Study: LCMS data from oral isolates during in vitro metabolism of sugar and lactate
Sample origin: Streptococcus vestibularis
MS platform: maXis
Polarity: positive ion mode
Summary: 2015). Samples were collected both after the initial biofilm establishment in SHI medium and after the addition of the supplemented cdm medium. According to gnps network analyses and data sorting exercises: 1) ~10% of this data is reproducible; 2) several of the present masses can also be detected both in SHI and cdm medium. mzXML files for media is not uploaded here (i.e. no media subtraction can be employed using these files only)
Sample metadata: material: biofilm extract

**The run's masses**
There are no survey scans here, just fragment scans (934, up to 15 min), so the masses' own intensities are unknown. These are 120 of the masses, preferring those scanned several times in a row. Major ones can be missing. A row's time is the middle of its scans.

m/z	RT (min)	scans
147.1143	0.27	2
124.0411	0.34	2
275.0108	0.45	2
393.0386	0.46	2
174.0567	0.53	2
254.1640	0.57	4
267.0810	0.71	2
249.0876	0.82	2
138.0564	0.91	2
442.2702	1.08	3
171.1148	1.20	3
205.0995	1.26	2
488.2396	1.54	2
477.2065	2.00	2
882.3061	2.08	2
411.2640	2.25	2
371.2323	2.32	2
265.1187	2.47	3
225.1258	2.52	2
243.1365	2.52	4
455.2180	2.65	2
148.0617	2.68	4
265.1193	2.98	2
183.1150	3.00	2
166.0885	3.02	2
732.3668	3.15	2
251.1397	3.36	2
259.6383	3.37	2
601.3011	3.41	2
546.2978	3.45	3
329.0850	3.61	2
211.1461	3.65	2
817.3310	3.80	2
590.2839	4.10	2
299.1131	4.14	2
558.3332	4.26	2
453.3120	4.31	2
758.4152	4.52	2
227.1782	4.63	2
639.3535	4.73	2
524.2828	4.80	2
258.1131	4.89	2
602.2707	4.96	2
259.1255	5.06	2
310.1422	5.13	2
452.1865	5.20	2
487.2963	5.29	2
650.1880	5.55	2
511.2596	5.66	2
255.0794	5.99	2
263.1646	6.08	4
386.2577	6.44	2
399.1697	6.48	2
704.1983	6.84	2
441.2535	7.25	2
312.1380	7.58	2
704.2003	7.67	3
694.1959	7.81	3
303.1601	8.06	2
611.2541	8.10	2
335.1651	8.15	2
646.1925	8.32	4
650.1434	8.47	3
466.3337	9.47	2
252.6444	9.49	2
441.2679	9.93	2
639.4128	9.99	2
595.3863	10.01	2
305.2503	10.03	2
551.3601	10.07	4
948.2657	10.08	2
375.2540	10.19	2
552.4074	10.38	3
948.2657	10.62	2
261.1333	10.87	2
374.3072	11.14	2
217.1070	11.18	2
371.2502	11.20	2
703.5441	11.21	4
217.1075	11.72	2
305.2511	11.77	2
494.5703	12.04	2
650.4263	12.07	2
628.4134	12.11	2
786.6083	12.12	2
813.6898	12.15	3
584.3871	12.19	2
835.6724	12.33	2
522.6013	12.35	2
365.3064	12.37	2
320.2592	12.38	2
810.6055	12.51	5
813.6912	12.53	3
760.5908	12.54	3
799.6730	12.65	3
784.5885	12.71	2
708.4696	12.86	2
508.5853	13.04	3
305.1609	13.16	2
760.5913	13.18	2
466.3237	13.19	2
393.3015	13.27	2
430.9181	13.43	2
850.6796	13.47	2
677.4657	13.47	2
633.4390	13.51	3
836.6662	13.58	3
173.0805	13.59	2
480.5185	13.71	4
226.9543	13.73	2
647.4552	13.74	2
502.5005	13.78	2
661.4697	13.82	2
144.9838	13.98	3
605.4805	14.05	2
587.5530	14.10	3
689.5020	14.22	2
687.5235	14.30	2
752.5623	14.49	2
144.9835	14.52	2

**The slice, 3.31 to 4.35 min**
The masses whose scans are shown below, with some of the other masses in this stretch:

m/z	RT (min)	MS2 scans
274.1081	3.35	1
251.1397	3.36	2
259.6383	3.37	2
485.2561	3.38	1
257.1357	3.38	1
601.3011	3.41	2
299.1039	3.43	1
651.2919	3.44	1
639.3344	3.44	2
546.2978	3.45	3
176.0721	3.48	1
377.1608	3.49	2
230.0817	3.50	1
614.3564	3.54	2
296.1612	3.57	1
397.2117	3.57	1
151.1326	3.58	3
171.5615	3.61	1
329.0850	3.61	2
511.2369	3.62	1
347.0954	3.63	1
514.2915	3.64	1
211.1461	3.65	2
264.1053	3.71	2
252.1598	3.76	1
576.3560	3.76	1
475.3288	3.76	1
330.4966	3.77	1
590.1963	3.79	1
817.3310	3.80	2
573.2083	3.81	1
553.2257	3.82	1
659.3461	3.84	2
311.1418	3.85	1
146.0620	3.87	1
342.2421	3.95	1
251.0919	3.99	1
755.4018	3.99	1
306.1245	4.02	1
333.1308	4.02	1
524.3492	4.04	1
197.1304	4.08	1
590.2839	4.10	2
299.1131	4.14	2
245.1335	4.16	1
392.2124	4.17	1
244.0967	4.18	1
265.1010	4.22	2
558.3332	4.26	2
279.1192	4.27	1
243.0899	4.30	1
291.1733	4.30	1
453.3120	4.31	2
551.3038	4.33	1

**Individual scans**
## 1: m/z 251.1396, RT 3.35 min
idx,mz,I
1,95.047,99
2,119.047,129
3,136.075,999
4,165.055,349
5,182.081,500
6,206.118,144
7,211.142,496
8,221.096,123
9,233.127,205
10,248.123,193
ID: Best ion formula, uncertain: C13H19N2O3+. Confidence 0.54. Class: Carboxylic acids and derivatives.
Chance of each structure for C13H18N2O3 [M+H]+: N-[1-amino-3-(4-hydroxyphenyl)-1-oxopropan-2-yl]butanamide, CCCC(=O)NC(Cc1ccc(O)cc1)C(N)=O: 0.17; other: 0.83
Peaks: 119.047 C8H7O+; 136.075 C8H10NO+; 165.055 C9H9O3+ loss of C4H10N2; 182.081 C9H12NO3+ loss of C4H7N; 206.118 C12H16NO2+ loss of CH3NO; 233.127 C13H17N2O2+ loss of H2O

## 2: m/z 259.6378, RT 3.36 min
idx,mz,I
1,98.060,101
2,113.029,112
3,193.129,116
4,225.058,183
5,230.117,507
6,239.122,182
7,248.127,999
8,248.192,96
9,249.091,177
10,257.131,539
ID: No confident formula. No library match.

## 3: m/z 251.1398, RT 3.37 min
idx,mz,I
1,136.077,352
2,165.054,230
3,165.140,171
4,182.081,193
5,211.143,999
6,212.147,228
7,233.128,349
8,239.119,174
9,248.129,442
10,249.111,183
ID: Mass differences fit H2O to 233.128, C3H2O3 to 165.140. Fragments with one fitting formula: 165.140 C10H17N2+. No confident formula. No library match.

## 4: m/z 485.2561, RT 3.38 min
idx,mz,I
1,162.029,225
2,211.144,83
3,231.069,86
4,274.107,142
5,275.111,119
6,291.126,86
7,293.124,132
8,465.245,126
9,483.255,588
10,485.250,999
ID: Mass differences fit HF to 465.245. No confident formula. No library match.

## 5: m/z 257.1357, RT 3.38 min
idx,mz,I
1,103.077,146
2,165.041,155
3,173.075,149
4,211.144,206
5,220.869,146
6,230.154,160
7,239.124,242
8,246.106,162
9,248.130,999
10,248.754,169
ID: Mass differences fit H2O to 239.124. Fragments with one fitting formula: 103.077 C5H11O2+. No confident formula. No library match.

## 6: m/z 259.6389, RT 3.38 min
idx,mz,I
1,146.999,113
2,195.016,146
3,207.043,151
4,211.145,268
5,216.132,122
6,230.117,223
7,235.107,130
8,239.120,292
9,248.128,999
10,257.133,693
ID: No confident formula. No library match.

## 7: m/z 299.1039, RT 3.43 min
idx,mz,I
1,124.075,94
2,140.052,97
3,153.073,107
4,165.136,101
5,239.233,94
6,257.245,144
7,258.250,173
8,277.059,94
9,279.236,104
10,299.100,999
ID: Best ion formula, uncertain: C14H16N2NaO4+. Another ion of the same compound would help confirm this.

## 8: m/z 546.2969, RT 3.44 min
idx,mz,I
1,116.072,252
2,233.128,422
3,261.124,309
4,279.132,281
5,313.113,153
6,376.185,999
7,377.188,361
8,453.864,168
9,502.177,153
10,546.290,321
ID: Ion C27H40N5O7+, likely [M+H]+ of C27H39N5O7; structure open. Confidence 0.93. Class: Polypeptides. A better scan would help confirm this.
Peaks: 116.072 C5H10NO2+; 233.128 C13H17N2O2+; 313.113 C12H17N4O6+; 546.290 C27H40N5O7+ (precursor)

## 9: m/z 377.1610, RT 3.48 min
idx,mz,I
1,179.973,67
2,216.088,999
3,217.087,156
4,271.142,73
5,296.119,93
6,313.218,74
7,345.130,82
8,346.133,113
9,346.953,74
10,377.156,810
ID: Tentatively COC(=O)NC(CCc1c(C)nc2n(C)c3nc[nH]c3c(=O)n12)C(=O)OC (C16H20N6O5, [M+H]+). A better scan would help confirm this. Confidence 0.62.
Chance of each structure for C16H20N6O5 [M+H]+: COC(=O)NC(CCc1c(C)nc2n(C)c3nc[nH]c3c(=O)n12)C(=O)OC: 0.62; other: 0.38
Peaks: 345.130 C15H17N6O4+ loss of CH4O; 377.156 C16H21N6O5+ (precursor)

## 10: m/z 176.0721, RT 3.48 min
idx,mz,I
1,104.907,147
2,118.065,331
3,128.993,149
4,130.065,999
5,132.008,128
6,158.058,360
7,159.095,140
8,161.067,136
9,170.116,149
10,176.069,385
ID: Ion C10H10NO2+, likely [M+H]+ of C10H9NO2; structure open. Some main peaks are unassigned, so the spectrum may be mixed.

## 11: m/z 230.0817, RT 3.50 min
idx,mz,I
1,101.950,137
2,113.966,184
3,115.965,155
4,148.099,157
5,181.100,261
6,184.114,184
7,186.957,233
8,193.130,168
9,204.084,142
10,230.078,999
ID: Best ion formula, uncertain: C11H13NNaO3+. Another ion of the same compound would help confirm this. Some main peaks are unassigned, so the spectrum may be mixed.

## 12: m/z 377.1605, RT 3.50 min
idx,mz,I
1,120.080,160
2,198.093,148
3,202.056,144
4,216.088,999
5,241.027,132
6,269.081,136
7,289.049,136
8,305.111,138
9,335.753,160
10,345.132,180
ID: Best ion formula, uncertain: C16H21N6O5+. A better scan would help confirm this. Confidence 0.71.
Chance of each structure for C16H20N6O5 [M+H]+: COC(=O)NC(CCc1c(C)nc2n(C)c3nc[nH]c3c(=O)n12)C(=O)OC: 0.28; other: 0.72
Peaks: 120.080 C8H10N+; 198.093 C13H12NO+; 202.056 C5H8N5O4+; 345.132 C15H17N6O4+ loss of CH4O

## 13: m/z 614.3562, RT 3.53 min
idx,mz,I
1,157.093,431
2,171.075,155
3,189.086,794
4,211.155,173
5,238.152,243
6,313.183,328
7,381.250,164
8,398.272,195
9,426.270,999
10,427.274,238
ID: Ion C27H48N7O9+, likely [M+H]+ of C27H47N7O9; structure open. A better scan would help confirm this. Confidence 0.77.
Peaks: 171.075 C7H11N2O3+; 211.155 C10H19N4O+

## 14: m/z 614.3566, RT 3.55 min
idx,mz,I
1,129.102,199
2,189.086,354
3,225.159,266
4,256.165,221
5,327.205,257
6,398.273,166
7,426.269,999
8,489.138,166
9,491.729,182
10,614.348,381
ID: Ion C27H48N7O9+, likely [M+H]+ of C27H47N7O9; structure open. A better scan would help confirm this. Confidence 0.78.
Peaks: 129.102 C6H13N2O+; 225.159 C12H21N2O2+; 256.165 C12H22N3O3+; 614.348 C27H48N7O9+ (precursor)

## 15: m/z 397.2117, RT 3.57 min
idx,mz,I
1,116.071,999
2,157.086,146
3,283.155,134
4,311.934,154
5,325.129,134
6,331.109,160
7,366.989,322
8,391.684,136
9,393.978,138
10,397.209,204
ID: Fragments with one fitting formula: 116.071 C5H10NO2+. No confident formula. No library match.

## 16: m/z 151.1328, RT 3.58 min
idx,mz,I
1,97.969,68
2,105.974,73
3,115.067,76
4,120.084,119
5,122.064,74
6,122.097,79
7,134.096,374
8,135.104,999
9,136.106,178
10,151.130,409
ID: No confident formula. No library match.

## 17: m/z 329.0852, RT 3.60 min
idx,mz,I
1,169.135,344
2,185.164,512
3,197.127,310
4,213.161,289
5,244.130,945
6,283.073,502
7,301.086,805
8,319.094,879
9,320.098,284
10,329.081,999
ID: Mass differences fit CO to 301.086. No confident formula. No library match.

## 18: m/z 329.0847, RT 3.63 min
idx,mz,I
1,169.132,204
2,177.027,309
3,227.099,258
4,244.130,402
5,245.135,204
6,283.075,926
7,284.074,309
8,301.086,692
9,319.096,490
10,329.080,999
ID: Mass differences fit CO to 301.086. No confident formula. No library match.

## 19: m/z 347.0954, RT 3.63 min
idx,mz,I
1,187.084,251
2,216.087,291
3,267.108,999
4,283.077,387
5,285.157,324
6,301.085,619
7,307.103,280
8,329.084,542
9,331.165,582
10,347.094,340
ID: Best ion formula, uncertain: C21H15O5+. A better scan would help confirm this. Some main peaks are unassigned, so the spectrum may be mixed.

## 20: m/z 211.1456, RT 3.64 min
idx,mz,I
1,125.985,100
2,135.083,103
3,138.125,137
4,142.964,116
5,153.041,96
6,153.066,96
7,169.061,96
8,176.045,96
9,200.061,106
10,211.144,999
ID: Best ion formula, uncertain: C11H19N2O2+. A better scan would help confirm this.

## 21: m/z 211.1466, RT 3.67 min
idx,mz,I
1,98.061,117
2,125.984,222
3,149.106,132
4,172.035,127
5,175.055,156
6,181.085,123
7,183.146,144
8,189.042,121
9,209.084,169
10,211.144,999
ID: Best ion formula, uncertain: C11H19N2O2+. A better scan would help confirm this. Some main peaks are unassigned, so the spectrum may be mixed.

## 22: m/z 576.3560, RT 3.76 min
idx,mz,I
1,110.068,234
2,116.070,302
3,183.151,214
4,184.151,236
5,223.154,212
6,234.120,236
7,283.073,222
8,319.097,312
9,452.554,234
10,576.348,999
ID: Composition C28H46N7O6+; not identified further. A better scan would help confirm this.

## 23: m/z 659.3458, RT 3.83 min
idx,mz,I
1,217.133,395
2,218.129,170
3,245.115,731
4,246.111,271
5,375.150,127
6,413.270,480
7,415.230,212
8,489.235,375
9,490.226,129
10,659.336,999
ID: Tentatively CC(NC(=O)C(N)C(C)C)C(=O)N1CCCC1C(=O)NC(Cc1ccccc1)C(=O)N1CCCC1C(=O)NC(CCC(=O)O)C(=O)O or a related isomer (C32H46N6O9, [M+H]+). A better scan would help confirm this. Confidence 0.59.
Peaks: 217.133 C13H17N2O+; 218.129 C12H16N3O+; 246.111 C14H16NO3+; 659.336 C32H47N6O9+ (precursor)

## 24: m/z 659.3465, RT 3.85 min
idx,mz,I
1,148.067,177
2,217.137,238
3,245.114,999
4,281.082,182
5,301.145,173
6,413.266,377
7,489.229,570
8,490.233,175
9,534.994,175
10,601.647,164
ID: Tentatively CC(NC(=O)C(N)C(C)C)C(=O)N1CCCC1C(=O)NC(Cc1ccccc1)C(=O)N1CCCC1C(=O)NC(CCC(=O)O)C(=O)O or a related isomer (C32H46N6O9, [M+H]+). Confidence 0.59. Class: Carboxylic acids and derivatives. A better scan would help confirm this.

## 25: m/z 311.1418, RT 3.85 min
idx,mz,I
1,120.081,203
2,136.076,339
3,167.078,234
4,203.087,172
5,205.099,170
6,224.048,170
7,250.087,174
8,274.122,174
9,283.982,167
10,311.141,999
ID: Best ion formula, uncertain: C18H19N2O3+. A better scan would help confirm this.

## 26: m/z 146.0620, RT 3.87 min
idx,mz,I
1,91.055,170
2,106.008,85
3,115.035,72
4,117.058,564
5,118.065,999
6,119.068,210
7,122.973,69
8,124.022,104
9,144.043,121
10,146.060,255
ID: Composition C9H8NO+; not identified further. A better scan would help confirm this. Confidence 0.96.
Peaks: 91.055 C7H7+ loss of C2HNO; 118.065 C8H8N+ loss of CO; 146.060 C9H8NO+ (precursor)

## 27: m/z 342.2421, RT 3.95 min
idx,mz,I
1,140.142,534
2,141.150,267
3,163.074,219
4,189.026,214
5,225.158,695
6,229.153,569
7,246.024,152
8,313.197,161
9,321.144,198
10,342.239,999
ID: Fragments with one fitting formula: 140.142 C9H18N+. No confident formula. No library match.

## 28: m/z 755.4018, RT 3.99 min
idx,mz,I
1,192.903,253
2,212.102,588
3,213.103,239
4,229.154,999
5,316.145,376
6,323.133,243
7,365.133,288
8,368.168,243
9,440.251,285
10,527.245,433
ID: No confident formula. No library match.

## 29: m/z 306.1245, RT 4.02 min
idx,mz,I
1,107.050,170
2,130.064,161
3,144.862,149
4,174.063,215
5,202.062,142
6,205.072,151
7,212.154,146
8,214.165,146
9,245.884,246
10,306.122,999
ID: Composition C16H17N3NaO2+; not identified further. Another ion of the same compound would help confirm this.

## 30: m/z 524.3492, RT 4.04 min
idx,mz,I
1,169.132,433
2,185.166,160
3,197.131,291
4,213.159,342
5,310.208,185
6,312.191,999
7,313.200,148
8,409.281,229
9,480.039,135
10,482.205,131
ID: Ion C26H46N5O6+, likely [M+H]+ of C26H45N5O6; structure open. A better scan would help confirm this. Confidence 0.76.
Chance of each structure for C26H45N5O6 [M+H]+: CC(C)CC(NC(=O)C(N)C(C)C)C(=O)N1CCCC1C(=O)NC(C(=O)N1CCCC1C(=O)O)C(C)C: 0.10; CCC(C)C(NC(=O)C(N)C(C)C)C(=O)N1CCCC1C(=O)NC(C(=O)N1CCCC1C(=O)O)C(C)C (in silico): 0.03; other: 0.87
Peaks: 169.132 C9H17N2O+; 185.166 C10H21N2O+; 197.131 C15H17+; 213.159 C11H21N2O2+; 310.208 C11H28N5O5+; 312.191 C15H26N3O4+; 313.200 C17H29O5+; 409.281 C21H37N4O4+

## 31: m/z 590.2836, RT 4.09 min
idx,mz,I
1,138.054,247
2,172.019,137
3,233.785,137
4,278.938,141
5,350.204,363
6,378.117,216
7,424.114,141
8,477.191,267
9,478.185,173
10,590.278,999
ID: Best ion formula, uncertain: C26H41N5NaO9+. Another ion of the same compound would help confirm this. Confidence 0.69.

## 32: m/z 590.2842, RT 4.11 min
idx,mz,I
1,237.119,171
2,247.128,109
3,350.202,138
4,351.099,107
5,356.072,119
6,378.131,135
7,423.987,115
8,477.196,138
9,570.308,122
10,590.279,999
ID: Best ion formula, uncertain: C26H41N5NaO9+. Another ion of the same compound would help confirm this. Confidence 0.65.
Peaks: 378.131 C17H20N3O7+; 590.279 C26H41N5NaO9+ (precursor)

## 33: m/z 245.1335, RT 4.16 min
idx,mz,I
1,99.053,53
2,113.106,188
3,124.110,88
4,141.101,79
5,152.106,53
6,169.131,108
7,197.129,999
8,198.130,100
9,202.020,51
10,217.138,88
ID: Mass differences fit CH4S to 197.129. Fragments with one fitting formula: 113.106 C6H13N2+. Tentative formulas, best first: C11H21N2O2S+, score 0.43. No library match.

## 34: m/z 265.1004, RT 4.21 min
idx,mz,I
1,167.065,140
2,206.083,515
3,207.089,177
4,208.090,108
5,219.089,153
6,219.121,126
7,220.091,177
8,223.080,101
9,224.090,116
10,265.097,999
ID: Best ion formula, uncertain: C16H13N2O2+.

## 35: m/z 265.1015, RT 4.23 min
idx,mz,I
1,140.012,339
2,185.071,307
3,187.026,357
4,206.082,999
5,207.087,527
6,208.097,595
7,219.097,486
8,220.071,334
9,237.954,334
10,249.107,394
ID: Composition C16H13N2O2+; not identified further. A better scan would help confirm this. Some main peaks are unassigned, so the spectrum may be mixed.

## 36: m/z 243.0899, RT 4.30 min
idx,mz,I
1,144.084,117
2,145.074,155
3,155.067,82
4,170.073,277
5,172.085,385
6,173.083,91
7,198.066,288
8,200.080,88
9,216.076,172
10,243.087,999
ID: Tentatively lumichrome, Cc1cc2nc3[nH]c(=O)[nH]c(=O)c3nc2cc1C (C12H10N4O2, [M+H]+). Confidence 0.62.
Chance of each structure for C12H10N4O2 [M+H]+: lumichrome, Cc1cc2nc3[nH]c(=O)[nH]c(=O)c3nc2cc1C: 0.62; other: 0.38
Peaks: 145.074 C9H9N2+ loss of C3H2N2O2; 172.085 C10H10N3+ loss of C2HNO2; 173.083 C9H9N4+ loss of C3H2O2; 198.066 C11H8N3O+ loss of CH3NO; 200.080 C11H10N3O+ loss of HNCO; 216.076 C11H10N3O2+ loss of HCN; 243.087 C12H11N4O2+ (precursor)

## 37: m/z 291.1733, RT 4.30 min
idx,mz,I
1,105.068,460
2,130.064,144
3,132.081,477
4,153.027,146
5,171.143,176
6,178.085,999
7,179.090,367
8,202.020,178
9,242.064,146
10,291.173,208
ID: Tentative formulas, best first: C16H23N2O3+, score 0.09. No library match.

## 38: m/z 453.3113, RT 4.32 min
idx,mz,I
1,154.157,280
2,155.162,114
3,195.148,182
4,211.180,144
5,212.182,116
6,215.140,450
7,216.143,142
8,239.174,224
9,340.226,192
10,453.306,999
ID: Fragments with one fitting formula: 154.157 C10H20N+. No confident formula. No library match.

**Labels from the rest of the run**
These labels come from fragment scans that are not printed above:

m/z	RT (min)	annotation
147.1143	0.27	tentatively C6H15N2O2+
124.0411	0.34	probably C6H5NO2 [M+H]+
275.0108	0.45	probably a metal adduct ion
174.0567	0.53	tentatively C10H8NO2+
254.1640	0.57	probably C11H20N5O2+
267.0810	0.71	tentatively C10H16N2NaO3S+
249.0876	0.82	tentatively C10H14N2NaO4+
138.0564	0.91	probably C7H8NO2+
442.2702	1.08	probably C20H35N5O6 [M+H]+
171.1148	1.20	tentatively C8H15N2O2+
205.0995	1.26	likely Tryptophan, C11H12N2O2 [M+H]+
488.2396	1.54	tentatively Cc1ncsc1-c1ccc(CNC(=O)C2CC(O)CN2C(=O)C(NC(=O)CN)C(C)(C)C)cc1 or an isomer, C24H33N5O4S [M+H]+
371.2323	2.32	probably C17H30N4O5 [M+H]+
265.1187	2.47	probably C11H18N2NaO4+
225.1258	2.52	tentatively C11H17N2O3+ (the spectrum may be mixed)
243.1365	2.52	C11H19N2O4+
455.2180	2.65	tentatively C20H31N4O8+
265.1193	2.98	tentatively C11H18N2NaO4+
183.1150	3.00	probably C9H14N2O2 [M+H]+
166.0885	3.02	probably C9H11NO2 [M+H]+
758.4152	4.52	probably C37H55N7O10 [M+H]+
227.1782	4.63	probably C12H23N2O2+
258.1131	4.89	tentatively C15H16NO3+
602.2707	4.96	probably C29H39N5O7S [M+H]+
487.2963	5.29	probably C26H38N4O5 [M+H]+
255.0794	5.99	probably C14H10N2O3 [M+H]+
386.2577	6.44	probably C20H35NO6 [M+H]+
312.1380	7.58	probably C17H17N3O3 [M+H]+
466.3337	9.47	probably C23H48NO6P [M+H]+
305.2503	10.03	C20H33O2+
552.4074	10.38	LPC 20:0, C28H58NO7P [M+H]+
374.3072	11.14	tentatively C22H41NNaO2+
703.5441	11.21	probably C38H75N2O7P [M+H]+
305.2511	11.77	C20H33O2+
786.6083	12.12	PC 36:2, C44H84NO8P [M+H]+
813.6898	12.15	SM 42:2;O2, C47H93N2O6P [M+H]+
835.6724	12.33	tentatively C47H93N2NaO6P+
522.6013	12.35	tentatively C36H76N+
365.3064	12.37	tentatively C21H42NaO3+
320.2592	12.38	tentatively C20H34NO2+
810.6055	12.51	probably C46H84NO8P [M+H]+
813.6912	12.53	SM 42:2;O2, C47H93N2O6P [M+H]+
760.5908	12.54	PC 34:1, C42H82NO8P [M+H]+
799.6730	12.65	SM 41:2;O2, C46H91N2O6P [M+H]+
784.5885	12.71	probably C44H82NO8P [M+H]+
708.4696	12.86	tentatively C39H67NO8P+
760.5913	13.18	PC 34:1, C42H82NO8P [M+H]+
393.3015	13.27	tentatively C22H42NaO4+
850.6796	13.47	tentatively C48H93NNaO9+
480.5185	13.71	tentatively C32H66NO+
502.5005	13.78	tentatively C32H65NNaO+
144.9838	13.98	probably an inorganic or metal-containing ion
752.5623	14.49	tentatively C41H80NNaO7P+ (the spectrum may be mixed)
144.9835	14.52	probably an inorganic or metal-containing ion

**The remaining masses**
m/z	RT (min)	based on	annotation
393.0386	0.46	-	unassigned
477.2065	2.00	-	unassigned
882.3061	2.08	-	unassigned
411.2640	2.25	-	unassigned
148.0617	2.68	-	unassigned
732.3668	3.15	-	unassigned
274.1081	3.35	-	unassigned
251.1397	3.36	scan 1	tentatively C13H19N2O3+
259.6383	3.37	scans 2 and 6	unassigned
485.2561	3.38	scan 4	unassigned
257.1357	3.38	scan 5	unassigned
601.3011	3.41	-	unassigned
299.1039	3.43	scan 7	tentatively C14H16N2NaO4+
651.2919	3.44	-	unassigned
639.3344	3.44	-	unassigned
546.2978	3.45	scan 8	probably C27H39N5O7 [M+H]+
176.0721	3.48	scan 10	probably C10H9NO2 [M+H]+ (the spectrum may be mixed)
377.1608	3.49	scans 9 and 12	tentatively COC(=O)NC(CCc1c(C)nc2n(C)c3nc[nH]c3c(=O)n12)C(=O)OC, C16H20N6O5 [M+H]+
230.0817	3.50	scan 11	tentatively C11H13NNaO3+ (the spectrum may be mixed)
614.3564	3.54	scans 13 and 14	probably C27H47N7O9 [M+H]+
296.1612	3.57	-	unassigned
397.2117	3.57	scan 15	unassigned
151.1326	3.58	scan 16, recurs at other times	unassigned (perhaps background, or a peak's tail)
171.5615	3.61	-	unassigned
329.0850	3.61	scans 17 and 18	unassigned
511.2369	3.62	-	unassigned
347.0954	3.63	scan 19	tentatively C21H15O5+ (the spectrum may be mixed)
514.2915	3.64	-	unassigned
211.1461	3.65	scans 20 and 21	tentatively C11H19N2O2+
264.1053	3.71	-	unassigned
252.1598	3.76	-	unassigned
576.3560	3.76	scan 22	probably C28H46N7O6+
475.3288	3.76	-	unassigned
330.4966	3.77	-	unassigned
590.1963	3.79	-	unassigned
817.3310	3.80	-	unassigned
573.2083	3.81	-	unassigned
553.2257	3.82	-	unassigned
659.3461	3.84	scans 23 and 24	tentatively CC(NC(=O)C(N)C(C)C)C(=O)N1CCCC1C(=O)NC(Cc1ccccc1)C(=O)N1CCCC1C(=O)NC(CCC(=O)O)C(=O)O or an isomer, C32H46N6O9 [M+H]+
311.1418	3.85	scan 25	tentatively C18H19N2O3+
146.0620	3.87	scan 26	probably C9H8NO+
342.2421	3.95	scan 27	unassigned
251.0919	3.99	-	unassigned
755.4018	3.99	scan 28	unassigned
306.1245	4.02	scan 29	probably C16H17N3NaO2+
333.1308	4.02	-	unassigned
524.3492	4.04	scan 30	probably C26H45N5O6 [M+H]+
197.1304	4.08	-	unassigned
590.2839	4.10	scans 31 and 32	tentatively C26H41N5NaO9+
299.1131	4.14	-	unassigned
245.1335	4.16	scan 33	unassigned
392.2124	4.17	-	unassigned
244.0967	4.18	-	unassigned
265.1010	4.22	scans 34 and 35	tentatively C16H13N2O2+
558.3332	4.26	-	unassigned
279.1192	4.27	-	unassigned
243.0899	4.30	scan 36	tentatively lumichrome, C12H10N4O2 [M+H]+
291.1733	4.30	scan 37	unassigned
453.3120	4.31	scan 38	unassigned
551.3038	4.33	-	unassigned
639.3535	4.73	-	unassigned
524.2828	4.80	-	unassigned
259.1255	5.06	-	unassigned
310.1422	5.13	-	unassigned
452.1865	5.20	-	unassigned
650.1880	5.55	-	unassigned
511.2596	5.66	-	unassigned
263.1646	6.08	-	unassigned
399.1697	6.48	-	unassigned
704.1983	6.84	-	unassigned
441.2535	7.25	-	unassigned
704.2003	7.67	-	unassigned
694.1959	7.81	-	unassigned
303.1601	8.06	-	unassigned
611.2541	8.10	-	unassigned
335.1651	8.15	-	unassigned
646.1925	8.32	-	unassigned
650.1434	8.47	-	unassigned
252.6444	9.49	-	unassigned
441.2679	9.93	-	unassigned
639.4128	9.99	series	likely a PEG-type polymer or detergent, in a series with steps of C2H4O
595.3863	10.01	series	likely a PEG-type polymer or detergent, in a series with steps of C2H4O
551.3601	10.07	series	likely a PEG-type polymer or detergent, in a series with steps of C2H4O
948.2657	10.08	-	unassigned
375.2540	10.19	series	likely a PEG-type polymer or detergent, in a series with steps of C2H4O
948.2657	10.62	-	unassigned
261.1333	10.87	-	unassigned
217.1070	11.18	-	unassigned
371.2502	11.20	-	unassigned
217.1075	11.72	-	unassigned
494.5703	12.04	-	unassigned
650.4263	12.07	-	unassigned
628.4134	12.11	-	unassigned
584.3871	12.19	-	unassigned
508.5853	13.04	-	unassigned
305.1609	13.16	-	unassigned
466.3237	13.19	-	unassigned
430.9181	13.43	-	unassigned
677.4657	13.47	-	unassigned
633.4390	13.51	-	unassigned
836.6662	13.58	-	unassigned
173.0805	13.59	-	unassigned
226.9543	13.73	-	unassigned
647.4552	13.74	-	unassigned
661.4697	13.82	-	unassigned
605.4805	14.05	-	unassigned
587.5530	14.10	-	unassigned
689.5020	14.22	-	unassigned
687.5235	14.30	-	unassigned